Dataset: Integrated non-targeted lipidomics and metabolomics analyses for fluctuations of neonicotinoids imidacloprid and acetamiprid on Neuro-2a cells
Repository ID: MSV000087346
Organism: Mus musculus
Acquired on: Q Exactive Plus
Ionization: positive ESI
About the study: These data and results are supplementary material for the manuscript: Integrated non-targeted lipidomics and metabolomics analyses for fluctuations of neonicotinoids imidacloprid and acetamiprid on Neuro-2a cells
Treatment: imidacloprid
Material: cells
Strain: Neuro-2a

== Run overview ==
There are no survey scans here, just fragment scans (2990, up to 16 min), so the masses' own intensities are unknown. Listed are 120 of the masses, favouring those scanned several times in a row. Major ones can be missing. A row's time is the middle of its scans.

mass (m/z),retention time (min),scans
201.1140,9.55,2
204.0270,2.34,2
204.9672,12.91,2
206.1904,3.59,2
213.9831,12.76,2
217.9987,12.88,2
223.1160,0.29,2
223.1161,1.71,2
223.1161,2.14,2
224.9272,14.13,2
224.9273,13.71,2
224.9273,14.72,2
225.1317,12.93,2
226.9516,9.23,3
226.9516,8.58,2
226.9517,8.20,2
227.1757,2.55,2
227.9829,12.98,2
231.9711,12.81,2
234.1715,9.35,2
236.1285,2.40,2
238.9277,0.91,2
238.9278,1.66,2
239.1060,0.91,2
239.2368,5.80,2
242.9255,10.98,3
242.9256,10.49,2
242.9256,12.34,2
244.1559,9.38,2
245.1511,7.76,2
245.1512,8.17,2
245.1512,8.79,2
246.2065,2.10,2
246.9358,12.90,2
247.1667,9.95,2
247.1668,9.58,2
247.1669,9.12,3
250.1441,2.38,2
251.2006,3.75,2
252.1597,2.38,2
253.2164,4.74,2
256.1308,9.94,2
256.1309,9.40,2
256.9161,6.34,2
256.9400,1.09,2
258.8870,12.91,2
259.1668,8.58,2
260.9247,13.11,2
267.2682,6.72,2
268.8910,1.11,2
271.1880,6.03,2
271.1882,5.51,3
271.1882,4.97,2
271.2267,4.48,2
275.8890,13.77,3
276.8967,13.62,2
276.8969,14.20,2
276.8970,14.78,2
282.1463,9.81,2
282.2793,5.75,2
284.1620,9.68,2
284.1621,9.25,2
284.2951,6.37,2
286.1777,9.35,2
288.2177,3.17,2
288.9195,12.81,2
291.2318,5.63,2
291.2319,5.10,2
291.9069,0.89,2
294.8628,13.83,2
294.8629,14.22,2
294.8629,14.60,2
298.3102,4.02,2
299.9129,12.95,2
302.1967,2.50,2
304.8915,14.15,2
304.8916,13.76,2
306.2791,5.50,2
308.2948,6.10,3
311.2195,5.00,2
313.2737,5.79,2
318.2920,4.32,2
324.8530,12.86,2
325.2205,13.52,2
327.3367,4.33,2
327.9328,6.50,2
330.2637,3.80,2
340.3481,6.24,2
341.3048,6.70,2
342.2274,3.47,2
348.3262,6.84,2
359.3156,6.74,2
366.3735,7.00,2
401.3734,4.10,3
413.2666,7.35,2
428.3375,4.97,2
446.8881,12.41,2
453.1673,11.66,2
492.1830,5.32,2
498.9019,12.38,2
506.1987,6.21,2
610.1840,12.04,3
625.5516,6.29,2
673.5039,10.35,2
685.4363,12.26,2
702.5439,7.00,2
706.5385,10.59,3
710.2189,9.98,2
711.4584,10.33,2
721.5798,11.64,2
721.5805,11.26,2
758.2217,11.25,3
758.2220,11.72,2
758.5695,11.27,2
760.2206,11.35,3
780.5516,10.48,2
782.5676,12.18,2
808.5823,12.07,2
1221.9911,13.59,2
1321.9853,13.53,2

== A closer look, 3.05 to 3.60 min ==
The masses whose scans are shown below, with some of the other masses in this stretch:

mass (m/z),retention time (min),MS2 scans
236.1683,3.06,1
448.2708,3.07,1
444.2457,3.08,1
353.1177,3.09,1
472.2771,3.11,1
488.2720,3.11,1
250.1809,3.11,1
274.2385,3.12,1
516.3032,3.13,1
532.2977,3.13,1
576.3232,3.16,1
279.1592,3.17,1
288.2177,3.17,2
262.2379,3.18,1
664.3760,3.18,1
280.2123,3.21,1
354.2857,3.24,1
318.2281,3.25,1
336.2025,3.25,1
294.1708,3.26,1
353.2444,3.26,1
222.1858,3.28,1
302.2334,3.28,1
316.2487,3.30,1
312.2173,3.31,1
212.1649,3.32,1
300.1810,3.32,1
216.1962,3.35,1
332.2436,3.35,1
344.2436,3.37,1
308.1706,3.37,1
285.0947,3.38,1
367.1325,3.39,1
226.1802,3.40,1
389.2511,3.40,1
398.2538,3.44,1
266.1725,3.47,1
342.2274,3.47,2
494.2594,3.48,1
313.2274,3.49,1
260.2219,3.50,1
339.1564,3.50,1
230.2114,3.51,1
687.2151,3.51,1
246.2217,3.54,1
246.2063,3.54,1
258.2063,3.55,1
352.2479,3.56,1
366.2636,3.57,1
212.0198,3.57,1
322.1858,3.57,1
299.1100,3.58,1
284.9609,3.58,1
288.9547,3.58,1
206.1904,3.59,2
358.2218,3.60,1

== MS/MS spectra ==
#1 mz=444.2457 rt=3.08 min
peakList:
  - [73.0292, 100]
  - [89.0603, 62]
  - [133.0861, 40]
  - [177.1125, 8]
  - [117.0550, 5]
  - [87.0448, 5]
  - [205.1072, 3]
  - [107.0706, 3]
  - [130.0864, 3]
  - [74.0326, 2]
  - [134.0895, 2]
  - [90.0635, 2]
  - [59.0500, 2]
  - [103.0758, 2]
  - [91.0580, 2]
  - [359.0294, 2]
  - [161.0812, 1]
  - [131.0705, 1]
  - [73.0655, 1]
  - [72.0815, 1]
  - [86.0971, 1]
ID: Ion C18H38NO11+, likely [M+NH4]+ of C18H34O11; structure open.
Peaks:
  73.0292 = C3H5O2+
  87.0448 = C4H7O2+
  89.0603 = C4H9O2+
  117.0550 = C5H9O3+
  133.0861 = C6H13O3+
  177.1125 = C8H17O4+
Candidates for C18H34O11 [M+NH4]+, with the chance of each:
  O=C(O)CCOCCOCCOCCOCCOCCOCCOCCC(=O)O (0.15)
  O=COCCOCCOCCOCCOCCOCCOCCOCCOC=O (in silico) (0.14)
  none of these (0.71)

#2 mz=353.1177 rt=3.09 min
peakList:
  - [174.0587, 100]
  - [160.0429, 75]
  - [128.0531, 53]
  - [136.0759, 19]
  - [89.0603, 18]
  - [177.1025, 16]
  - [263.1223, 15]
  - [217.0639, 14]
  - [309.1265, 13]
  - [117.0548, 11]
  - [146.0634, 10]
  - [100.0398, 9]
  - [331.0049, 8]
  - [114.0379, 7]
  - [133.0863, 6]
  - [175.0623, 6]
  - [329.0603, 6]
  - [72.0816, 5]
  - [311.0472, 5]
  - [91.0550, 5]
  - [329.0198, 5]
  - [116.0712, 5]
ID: Tentatively Benzylpenicilloic acid, CC1(C)SC(C(NC(=O)Cc2ccccc2)C(=O)O)NC1C(=O)O (C16H20N2O5S, [M+H]+). Likely class: Carboxylic acids and derivatives.
Peaks:
  72.0816 = C4H10N+
  89.0603 = C4H9O2+
  91.0550 = C7H7+
  100.0398 = C4H6NO2+
  114.0379 = C5H8NS+
  116.0712 = C5H10NO2+
  117.0548 = C5H9O3+
  128.0531 = C6H10NS+
  133.0863 = C6H13O3+
  136.0759 = C8H10NO+
  146.0634 = C6H12NOS+
  160.0429 = C6H10NO2S+
  174.0587 = C7H12NO2S+
  177.1025 = C10H13N2O+
  217.0639 = C8H13N2O3S+
  263.1223 = C14H19N2OS+
  309.1265 = C15H21N2O3S+
Candidates for C16H20N2O5S [M+H]+, with the chance of each:
  Benzylpenicilloic acid, CC1(C)SC(C(NC(=O)Cc2ccccc2)C(=O)O)NC1C(=O)O (0.66)
  CC1(C)C(C(=O)O)N2C(=O)C(NC(=O)Cc3ccccc3)C2[SH]1O (0.07)
  none of these (0.27)

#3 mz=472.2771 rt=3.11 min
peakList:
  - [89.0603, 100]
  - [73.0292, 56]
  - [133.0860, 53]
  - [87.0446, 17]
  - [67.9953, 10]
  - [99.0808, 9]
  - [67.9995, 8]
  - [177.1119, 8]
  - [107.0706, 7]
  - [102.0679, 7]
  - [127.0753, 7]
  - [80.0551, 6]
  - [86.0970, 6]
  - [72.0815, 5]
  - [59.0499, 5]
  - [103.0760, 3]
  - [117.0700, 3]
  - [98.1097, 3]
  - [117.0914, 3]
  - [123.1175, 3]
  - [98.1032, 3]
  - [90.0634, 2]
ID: Fragments with one fitting formula: 107.0706 C4H11O3+, 99.0808 C6H11O+, 89.0603 C4H9O2+, 87.0446 C4H7O2+, 86.0970 C5H12N+, 73.0292 C3H5O2+, 72.0815 C4H10N+. No formula scored well. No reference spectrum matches.

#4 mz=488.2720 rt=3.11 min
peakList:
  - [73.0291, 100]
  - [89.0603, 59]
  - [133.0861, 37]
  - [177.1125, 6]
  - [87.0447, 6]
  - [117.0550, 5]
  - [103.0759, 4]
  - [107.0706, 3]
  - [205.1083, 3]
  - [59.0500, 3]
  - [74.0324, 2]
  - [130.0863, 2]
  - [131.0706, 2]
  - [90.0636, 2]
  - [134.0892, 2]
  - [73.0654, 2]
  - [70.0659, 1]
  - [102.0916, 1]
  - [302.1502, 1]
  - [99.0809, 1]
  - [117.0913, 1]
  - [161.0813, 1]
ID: Ion formula probably C20H42NO12+.
Peaks:
  73.0291 = C3H5O2+
  87.0447 = C4H7O2+
  89.0603 = C4H9O2+
  117.0550 = C5H9O3+
  133.0861 = C6H13O3+
  177.1125 = C8H17O4+
Candidates for C20H38O12 [M+NH4]+, with the chance of each:
  O=COCCOCCOCCOCCOCCOCCOCCOCCOCCOC=O (in silico) (0.12)
  O=C(O)CCOCCOCCOCCOCCOCCOCCOCCOCCC(=O)O (0.07)
  none of these (0.81)

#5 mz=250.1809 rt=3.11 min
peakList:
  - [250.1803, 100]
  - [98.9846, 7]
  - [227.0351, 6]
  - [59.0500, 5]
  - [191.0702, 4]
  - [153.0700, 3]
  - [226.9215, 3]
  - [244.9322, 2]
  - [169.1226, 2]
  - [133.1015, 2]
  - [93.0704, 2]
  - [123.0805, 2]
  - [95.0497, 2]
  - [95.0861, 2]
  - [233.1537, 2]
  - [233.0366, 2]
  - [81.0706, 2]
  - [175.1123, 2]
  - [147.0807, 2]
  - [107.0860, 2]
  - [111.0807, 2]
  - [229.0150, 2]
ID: Ion formula probably C15H24NO2+.
Peaks:
  59.0500 = C3H7O+
  81.0706 = C6H9+
  93.0704 = C7H9+
  95.0497 = C6H7O+
  95.0861 = C7H11+
  107.0860 = C8H11+
  111.0807 = C7H11O+
  123.0805 = C8H11O+
  133.1015 = C10H13+
  147.0807 = C10H11O+
  169.1226 = C10H17O2+
  175.1123 = C12H15O+
  233.1537 = C15H21O2+
  250.1803 = C15H24NO2+ (precursor)

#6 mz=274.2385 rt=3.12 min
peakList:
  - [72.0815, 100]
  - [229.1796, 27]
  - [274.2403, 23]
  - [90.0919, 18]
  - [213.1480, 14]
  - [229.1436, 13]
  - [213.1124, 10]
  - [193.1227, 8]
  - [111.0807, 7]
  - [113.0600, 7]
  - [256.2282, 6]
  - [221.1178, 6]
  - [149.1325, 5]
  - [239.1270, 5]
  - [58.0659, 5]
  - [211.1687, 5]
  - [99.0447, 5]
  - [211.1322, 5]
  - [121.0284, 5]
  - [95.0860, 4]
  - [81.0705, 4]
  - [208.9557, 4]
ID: Ion formula probably C15H32NO3+.
Peaks:
  58.0659 = C3H8N+
  72.0815 = C4H10N+
  81.0705 = C6H9+
  90.0919 = C4H12NO+
  95.0860 = C7H11+
  99.0447 = C5H7O2+
  111.0807 = C7H11O+
  113.0600 = C6H9O2+
  149.1325 = C11H17+
  256.2282 = C15H30NO2+
  274.2403 = C15H32NO3+ (precursor)

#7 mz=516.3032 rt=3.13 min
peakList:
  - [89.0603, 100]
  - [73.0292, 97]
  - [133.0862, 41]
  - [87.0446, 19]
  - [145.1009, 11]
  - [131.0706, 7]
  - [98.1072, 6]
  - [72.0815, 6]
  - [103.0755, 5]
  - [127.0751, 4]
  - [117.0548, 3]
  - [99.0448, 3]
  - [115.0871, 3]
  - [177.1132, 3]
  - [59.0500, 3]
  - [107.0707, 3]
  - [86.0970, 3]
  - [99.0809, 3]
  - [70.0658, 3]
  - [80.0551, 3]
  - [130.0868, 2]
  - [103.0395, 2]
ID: Fragments with one fitting formula: 133.0862 C6H13O3+, 131.0706 C6H11O3+, 103.0755 C5H11O2+, 89.0603 C4H9O2+, 87.0446 C4H7O2+, 73.0292 C3H5O2+, 72.0815 C4H10N+. No formula scored well. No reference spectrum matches.

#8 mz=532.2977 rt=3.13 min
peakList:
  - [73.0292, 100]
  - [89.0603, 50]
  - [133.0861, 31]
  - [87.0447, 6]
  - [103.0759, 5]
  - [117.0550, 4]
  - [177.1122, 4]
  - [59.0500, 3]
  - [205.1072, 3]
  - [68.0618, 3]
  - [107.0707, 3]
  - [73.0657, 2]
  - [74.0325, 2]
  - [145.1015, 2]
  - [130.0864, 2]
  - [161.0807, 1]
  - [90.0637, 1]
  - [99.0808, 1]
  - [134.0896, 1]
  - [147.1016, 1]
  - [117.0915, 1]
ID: Ion formula probably C22H46NO13+. This scan alone may not settle the call.
Peaks:
  73.0292 = C3H5O2+
  87.0447 = C4H7O2+
  89.0603 = C4H9O2+
  103.0759 = C5H11O2+
  117.0550 = C5H9O3+
  133.0861 = C6H13O3+
  177.1122 = C8H17O4+
Candidates for C22H42O13 [M+NH4]+, with the chance of each:
  O=C(O)CCOCCOCCOCCOCCOCCOCCOCCOCCOCCC(=O)O (0.11)
  O=COCCOCCOCCOCCOCCOCCOCCOCCOCCOCCOC=O (in silico) (0.06)
  none of these (0.83)

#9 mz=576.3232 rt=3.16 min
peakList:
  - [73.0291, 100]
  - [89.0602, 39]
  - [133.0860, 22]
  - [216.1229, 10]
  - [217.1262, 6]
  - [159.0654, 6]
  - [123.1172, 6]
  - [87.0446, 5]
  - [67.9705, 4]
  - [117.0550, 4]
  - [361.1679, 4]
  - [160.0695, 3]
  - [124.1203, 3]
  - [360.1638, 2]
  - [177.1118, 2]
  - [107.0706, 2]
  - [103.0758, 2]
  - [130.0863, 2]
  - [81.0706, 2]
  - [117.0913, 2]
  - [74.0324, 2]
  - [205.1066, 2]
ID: Ion C24H50NO14+, likely [M+NH4]+ of C24H46O14; structure open. This scan alone may not settle the call.
Peaks:
  73.0291 = C3H5O2+
  87.0446 = C4H7O2+
  89.0602 = C4H9O2+
  117.0550 = C5H9O3+
  123.1172 = C9H15+
  133.0860 = C6H13O3+
  159.0654 = C7H11O4+
  216.1229 = C10H18NO4+
Candidates for C24H46O14 [M+NH4]+, with the chance of each:
  O=COCCOCCOCCOCCOCCOCCOCCOCCOCCOCCOCCOC=O (in silico) (0.09)
  O=C(O)CCOCCOCCOCCOCCOCCOCCOCCOCCOCCOCCC(=O)O (0.08)
  none of these (0.83)

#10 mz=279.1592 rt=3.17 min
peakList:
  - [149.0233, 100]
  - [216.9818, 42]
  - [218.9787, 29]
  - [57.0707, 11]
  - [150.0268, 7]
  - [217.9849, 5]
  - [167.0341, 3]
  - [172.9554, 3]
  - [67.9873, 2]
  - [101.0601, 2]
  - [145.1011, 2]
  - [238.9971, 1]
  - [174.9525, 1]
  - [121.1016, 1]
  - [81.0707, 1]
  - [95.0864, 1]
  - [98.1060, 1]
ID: Ion C16H23O4+, likely [M+H]+ of C16H22O4; structure open.
Peaks:
  57.0707 = C4H9+
  149.0233 = C8H5O3+
Candidates for C16H22O4 [M+H]+, with the chance of each:
  Diisobutyl phthalate, CC(C)COC(=O)c1ccccc1C(=O)OCC(C)C (0.13)
  Dibutyl phthalate, CCCCOC(=O)c1ccccc1C(=O)OCCCC (0.11)
  Octyl hydrogen phthalate, CCCCCCCCOC(=O)c1ccccc1C(=O)O (0.09)
  none of these (0.67)

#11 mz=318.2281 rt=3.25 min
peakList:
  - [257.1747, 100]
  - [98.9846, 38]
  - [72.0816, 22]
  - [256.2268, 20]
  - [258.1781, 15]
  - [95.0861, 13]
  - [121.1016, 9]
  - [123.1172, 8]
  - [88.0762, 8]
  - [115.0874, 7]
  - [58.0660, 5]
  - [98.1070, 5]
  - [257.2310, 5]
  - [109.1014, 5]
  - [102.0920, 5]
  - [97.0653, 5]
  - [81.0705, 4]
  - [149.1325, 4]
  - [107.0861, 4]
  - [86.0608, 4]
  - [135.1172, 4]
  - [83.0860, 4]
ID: Fragments with one fitting formula: 123.1172 C9H15+, 115.0874 C5H11N2O+, 95.0861 C7H11+, 88.0762 C4H10NO+, 72.0816 C4H10N+. No formula scored well. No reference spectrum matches.

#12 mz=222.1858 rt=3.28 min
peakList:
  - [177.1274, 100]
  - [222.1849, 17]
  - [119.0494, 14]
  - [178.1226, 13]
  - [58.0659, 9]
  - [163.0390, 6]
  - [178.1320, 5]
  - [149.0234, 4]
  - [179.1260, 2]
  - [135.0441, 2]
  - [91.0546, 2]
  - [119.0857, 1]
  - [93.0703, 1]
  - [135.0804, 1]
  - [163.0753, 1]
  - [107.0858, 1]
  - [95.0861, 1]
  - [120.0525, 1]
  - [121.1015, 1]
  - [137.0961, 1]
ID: Composition C14H24NO+; not identified further.
Peaks:
  58.0659 = C3H8N+
  119.0494 = C8H7O+
  177.1274 = C12H17O+
  178.1226 = C11H16NO+
  222.1849 = C14H24NO+ (precursor)

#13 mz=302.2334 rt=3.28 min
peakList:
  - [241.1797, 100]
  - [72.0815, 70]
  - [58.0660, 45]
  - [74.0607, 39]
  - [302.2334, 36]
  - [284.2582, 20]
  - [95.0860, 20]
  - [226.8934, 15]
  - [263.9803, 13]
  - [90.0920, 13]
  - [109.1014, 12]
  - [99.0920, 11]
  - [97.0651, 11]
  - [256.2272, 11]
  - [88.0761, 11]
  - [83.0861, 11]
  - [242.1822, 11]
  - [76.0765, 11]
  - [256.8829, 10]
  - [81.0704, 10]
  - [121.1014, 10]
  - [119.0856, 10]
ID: Ion formula probably C16H32NO4+.
Peaks:
  58.0660 = C3H8N+
  72.0815 = C4H10N+
  74.0607 = C3H8NO+
  76.0765 = C3H10NO+
  81.0704 = C6H9+
  83.0861 = C6H11+
  88.0761 = C4H10NO+
  90.0920 = C4H12NO+
  95.0860 = C7H11+
  97.0651 = C6H9O+
  109.1014 = C8H13+
  119.0856 = C9H11+
  121.1014 = C9H13+
  241.1797 = C14H25O3+
  256.2272 = C15H30NO2+
  302.2334 = C16H32NO4+ (precursor)

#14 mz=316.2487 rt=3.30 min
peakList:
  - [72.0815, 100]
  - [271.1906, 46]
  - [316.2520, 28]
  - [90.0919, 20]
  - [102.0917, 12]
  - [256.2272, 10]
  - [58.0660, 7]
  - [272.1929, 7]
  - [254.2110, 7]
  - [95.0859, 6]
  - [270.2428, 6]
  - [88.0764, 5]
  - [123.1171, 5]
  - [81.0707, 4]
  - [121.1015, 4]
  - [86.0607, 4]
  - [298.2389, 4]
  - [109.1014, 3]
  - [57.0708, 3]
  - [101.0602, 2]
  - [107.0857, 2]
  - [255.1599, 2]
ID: Composition C17H34NO4+; not identified further.
Peaks:
  58.0660 = C3H8N+
  72.0815 = C4H10N+
  81.0707 = C6H9+
  88.0764 = C4H10NO+
  90.0919 = C4H12NO+
  95.0859 = C7H11+
  102.0917 = C5H12NO+
  121.1015 = C9H13+
  123.1171 = C9H15+
  256.2272 = C15H30NO2+
  270.2428 = C16H32NO2+
  271.1906 = C15H27O4+
  316.2520 = C17H34NO4+ (precursor)

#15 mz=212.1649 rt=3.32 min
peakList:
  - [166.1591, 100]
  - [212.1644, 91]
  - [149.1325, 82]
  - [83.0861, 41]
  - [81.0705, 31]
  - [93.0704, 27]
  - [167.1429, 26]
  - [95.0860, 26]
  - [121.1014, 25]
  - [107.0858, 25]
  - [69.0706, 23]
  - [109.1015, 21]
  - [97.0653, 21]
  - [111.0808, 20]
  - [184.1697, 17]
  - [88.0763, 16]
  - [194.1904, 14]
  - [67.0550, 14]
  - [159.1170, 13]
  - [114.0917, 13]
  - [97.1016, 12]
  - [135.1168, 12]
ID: Composition C12H22NO2+; not identified further.
Peaks:
  67.0550 = C5H7+
  69.0706 = C5H9+
  81.0705 = C6H9+
  83.0861 = C6H11+
  88.0763 = C4H10NO+
  93.0704 = C7H9+
  95.0860 = C7H11+
  97.0653 = C6H9O+
  97.1016 = C7H13+
  107.0858 = C8H11+
  109.1015 = C8H13+
  111.0808 = C7H11O+
  114.0917 = C6H12NO+
  121.1014 = C9H13+
  135.1168 = C10H15+
  149.1325 = C11H17+
  159.1170 = C12H15+
  166.1591 = C11H20N+
  167.1429 = C11H19O+
  184.1697 = C11H22NO+
  212.1644 = C12H22NO2+ (precursor)
Candidates, with the chance of each:
  azacyclotridecane-2,13-dione, O=C1CCCCCCCCCCC(=O)N1 as [M+H]+ (0.16)
  12-amino-12-oxododecanoic acid, NC(=O)CCCCCCCCCCC(=O)O as [M+H-H2O]+ (in silico) (0.09)
  none of these (0.75)

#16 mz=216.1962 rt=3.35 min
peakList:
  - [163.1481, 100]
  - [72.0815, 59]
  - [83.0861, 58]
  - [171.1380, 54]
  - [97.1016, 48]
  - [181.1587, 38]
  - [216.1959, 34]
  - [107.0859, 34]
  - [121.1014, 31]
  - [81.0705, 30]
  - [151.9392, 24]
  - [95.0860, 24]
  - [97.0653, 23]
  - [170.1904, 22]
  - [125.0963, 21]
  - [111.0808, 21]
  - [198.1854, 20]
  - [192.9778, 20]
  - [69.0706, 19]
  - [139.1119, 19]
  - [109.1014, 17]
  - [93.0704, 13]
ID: Composition C12H26NO2+; not identified further.
Peaks:
  69.0706 = C5H9+
  81.0705 = C6H9+
  83.0861 = C6H11+
  93.0704 = C7H9+
  95.0860 = C7H11+
  97.0653 = C6H9O+
  97.1016 = C7H13+
  107.0859 = C8H11+
  109.1014 = C8H13+
  111.0808 = C7H11O+
  121.1014 = C9H13+
  139.1119 = C9H15O+
  163.1481 = C12H19+
  170.1904 = C11H24N+
  171.1380 = C10H19O2+
  181.1587 = C12H21O+
  198.1854 = C12H24NO+
  216.1959 = C12H26NO2+ (precursor)

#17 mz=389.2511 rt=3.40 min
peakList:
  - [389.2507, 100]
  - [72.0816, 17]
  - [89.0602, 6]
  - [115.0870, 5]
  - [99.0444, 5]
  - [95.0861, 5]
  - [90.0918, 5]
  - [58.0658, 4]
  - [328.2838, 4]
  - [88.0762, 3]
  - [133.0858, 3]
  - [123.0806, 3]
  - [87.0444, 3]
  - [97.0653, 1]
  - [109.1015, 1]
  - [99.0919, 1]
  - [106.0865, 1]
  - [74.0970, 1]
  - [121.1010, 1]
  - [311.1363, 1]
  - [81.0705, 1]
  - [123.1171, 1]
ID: Fragments with one fitting formula: 123.1171 C9H15+, 123.0806 C8H11O+, 121.1010 C9H13+, 115.0870 C5H11N2O+, 109.1015 C8H13+, 106.0865 C4H12NO2+, 99.0919 C5H11N2+, 99.0444 C5H7O2+, 97.0653 C6H9O+, 95.0861 C7H11+, 90.0918 C4H12NO+, 89.0602 C4H9O2+, 88.0762 C4H10NO+, 87.0444 C4H7O2+, 81.0705 C6H9+, 74.0970 C4H12N+, 72.0816 C4H10N+, 58.0658 C3H8N+. Candidate ion formulas, none certain: C16H33N6O5+, score 0.37. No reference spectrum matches.

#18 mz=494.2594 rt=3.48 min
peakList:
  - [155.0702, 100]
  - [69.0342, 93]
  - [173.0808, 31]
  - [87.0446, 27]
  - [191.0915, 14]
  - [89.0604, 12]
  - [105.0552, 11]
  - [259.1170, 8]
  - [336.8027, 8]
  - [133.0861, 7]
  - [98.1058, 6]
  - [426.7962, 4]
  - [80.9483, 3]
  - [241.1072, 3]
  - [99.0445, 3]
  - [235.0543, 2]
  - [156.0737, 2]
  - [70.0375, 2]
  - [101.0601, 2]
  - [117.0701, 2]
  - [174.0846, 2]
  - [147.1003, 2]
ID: Ion C22H40NO11+, likely [M+NH4]+ of C22H36O11; structure open.
Peaks:
  69.0342 = C4H5O+
  87.0446 = C4H7O2+
  89.0604 = C4H9O2+
  105.0552 = C4H9O3+
  133.0861 = C6H13O3+
  155.0702 = C8H11O3+
  173.0808 = C8H13O4+
  191.0915 = C8H15O5+
Candidates for C22H36O11 [M+NH4]+, with the chance of each:
  CCOC(=O)CC(C)OC(=O)CC(C)OC(=O)CC(C)OC(=O)CC(C)OC(=O)CC(C)O (in silico) (0.19)
  none of these (0.81)

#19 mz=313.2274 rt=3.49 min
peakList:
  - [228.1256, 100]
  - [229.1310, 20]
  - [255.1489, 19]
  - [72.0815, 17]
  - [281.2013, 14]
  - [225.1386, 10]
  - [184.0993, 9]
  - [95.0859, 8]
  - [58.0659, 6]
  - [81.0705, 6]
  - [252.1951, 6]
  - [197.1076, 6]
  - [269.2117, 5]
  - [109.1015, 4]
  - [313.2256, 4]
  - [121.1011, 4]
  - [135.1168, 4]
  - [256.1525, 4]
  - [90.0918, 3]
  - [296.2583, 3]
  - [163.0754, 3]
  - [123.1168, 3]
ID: Ion C20H29N2O+, likely [M+H]+ of C20H28N2O; structure open.
Peaks:
  58.0659 = C3H8N+
  72.0815 = C4H10N+
  81.0705 = C6H9+
  95.0859 = C7H11+
  109.1015 = C8H13+
  121.1011 = C9H13+
  197.1076 = C13H13N2+
  225.1386 = C15H17N2+
  228.1256 = C14H16N2O+•
  281.2013 = C19H25N2+
  313.2256 = C20H29N2O+ (precursor)

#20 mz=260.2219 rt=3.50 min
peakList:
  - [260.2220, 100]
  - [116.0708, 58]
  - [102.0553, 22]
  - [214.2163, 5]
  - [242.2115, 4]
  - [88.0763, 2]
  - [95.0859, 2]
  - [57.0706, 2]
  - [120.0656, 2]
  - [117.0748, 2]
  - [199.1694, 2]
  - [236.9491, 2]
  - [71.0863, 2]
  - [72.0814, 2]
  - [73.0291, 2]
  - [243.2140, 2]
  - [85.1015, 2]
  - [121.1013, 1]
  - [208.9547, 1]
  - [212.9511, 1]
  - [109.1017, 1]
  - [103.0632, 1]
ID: [M+H]+ of C14H29NO3; probably CCCCCCCCCCNC(C(=O)O)C(C)O or a near isomer.
Peaks:
  102.0553 = C4H8NO2+
  116.0708 = C5H10NO2+
  214.2163 = C13H28NO+
  242.2115 = C14H28NO2+
  260.2220 = C14H30NO3+ (precursor)

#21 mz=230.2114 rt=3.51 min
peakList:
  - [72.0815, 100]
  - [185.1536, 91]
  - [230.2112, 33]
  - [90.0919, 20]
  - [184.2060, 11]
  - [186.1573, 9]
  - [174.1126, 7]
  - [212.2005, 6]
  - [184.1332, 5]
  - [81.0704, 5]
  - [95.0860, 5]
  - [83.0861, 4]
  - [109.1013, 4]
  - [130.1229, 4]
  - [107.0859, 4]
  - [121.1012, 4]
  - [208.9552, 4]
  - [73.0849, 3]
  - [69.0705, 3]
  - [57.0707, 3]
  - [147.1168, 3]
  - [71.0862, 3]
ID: Ion C13H28NO2+, likely [M+H]+ of C13H27NO2; structure open.
Peaks:
  72.0815 = C4H10N+
  81.0704 = C6H9+
  83.0861 = C6H11+
  90.0919 = C4H12NO+
  95.0860 = C7H11+
  184.2060 = C12H26N+
  185.1536 = C11H21O2+
  230.2112 = C13H28NO2+ (precursor)

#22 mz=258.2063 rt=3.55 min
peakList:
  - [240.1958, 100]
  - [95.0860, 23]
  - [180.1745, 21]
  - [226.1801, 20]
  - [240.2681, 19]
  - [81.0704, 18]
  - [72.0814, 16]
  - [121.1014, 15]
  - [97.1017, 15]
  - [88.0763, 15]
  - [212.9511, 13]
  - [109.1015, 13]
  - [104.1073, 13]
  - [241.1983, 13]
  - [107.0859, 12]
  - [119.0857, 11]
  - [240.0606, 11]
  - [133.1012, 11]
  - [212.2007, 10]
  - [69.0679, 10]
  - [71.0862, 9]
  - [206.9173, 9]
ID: Composition C14H28NO3+; not identified further.
Peaks:
  71.0862 = C5H11+
  72.0814 = C4H10N+
  81.0704 = C6H9+
  88.0763 = C4H10NO+
  95.0860 = C7H11+
  97.1017 = C7H13+
  104.1073 = C5H14NO+
  107.0859 = C8H11+
  109.1015 = C8H13+
  119.0857 = C9H11+
  121.1014 = C9H13+
  133.1012 = C10H13+
  180.1745 = C12H22N+
  212.2007 = C13H26NO+
  226.1801 = C13H24NO2+
  240.1958 = C14H26NO2+

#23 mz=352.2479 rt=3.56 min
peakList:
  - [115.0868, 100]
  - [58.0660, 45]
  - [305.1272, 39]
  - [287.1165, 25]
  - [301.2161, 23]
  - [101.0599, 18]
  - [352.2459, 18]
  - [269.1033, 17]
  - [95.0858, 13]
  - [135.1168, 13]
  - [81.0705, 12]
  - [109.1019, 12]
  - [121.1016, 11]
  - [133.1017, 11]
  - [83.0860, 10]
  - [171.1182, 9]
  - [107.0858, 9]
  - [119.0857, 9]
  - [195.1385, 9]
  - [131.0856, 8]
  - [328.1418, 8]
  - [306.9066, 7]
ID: Ion formula probably C20H34NO4+.

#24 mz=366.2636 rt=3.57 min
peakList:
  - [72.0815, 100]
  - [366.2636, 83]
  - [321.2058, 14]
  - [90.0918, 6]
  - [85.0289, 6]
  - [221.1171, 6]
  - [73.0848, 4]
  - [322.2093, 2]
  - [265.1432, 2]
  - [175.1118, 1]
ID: Ion formula probably C21H36NO4+.
Peaks:
  72.0815 = C4H10N+
  85.0289 = C4H5O2+
  90.0918 = C4H12NO+
  221.1171 = C13H17O3+
  321.2058 = C19H29O4+
  366.2636 = C21H36NO4+ (precursor)

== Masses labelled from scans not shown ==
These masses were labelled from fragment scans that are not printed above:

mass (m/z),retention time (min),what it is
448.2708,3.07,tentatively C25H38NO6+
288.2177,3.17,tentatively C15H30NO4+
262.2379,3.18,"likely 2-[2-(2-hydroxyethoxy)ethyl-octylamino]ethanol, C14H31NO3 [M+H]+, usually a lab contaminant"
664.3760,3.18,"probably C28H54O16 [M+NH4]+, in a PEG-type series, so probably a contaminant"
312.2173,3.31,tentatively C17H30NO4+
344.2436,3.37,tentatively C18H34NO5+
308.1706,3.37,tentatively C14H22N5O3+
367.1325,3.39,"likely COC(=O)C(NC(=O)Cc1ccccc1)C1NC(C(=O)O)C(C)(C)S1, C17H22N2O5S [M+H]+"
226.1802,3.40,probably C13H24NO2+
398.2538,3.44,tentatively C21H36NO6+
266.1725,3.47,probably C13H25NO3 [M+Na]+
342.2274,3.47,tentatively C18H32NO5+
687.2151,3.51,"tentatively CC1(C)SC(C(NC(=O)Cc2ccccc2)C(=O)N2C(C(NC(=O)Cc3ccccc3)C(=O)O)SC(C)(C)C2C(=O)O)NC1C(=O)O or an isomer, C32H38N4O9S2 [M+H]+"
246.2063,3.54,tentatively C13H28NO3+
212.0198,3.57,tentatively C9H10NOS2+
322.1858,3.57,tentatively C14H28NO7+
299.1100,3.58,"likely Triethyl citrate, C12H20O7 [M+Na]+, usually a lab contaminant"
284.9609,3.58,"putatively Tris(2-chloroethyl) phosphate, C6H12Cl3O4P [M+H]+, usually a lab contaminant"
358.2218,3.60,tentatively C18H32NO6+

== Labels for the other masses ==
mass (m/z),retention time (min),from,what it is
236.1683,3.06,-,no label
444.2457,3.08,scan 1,"probably C18H34O11 [M+NH4]+, in a PEG-type series, so probably a contaminant"
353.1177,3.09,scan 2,"tentatively Benzylpenicilloic acid, C16H20N2O5S [M+H]+"
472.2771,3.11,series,"probably a PEG-type polymer or detergent, one of a series with steps of C2H4O"
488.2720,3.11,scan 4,"tentatively C20H42NO12+, in a PEG-type series, so probably a contaminant"
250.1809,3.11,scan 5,tentatively C15H24NO2+
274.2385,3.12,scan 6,tentatively C15H32NO3+
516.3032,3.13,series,"probably a PEG-type polymer or detergent, one of a series with steps of C2H4O"
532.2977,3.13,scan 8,"tentatively C22H46NO13+, in a PEG-type series, so probably a contaminant"
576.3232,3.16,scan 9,"probably C24H46O14 [M+NH4]+, in a PEG-type series, so probably a contaminant"
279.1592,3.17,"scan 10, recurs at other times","probably C16H22O4 [M+H]+ (perhaps background, or a peak's tail)"
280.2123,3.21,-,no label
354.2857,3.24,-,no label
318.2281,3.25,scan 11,no label
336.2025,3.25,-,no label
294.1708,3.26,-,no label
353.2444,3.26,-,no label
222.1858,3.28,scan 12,C14H24NO+
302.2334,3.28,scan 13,tentatively C16H32NO4+
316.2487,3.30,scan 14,C17H34NO4+
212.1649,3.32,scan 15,C12H22NO2+
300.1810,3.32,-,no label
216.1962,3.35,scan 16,C12H26NO2+
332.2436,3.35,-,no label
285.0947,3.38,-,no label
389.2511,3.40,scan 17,no label
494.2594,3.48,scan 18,probably C22H36O11 [M+NH4]+
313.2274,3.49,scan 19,probably C20H28N2O [M+H]+
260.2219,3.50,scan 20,"likely CCCCCCCCCCNC(C(=O)O)C(C)O or an isomer, C14H29NO3 [M+H]+"
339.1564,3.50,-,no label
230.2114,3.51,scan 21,probably C13H27NO2 [M+H]+
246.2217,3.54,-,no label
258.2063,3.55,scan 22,C14H28NO3+
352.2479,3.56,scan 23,tentatively C20H34NO4+
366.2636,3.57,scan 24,tentatively C21H36NO4+
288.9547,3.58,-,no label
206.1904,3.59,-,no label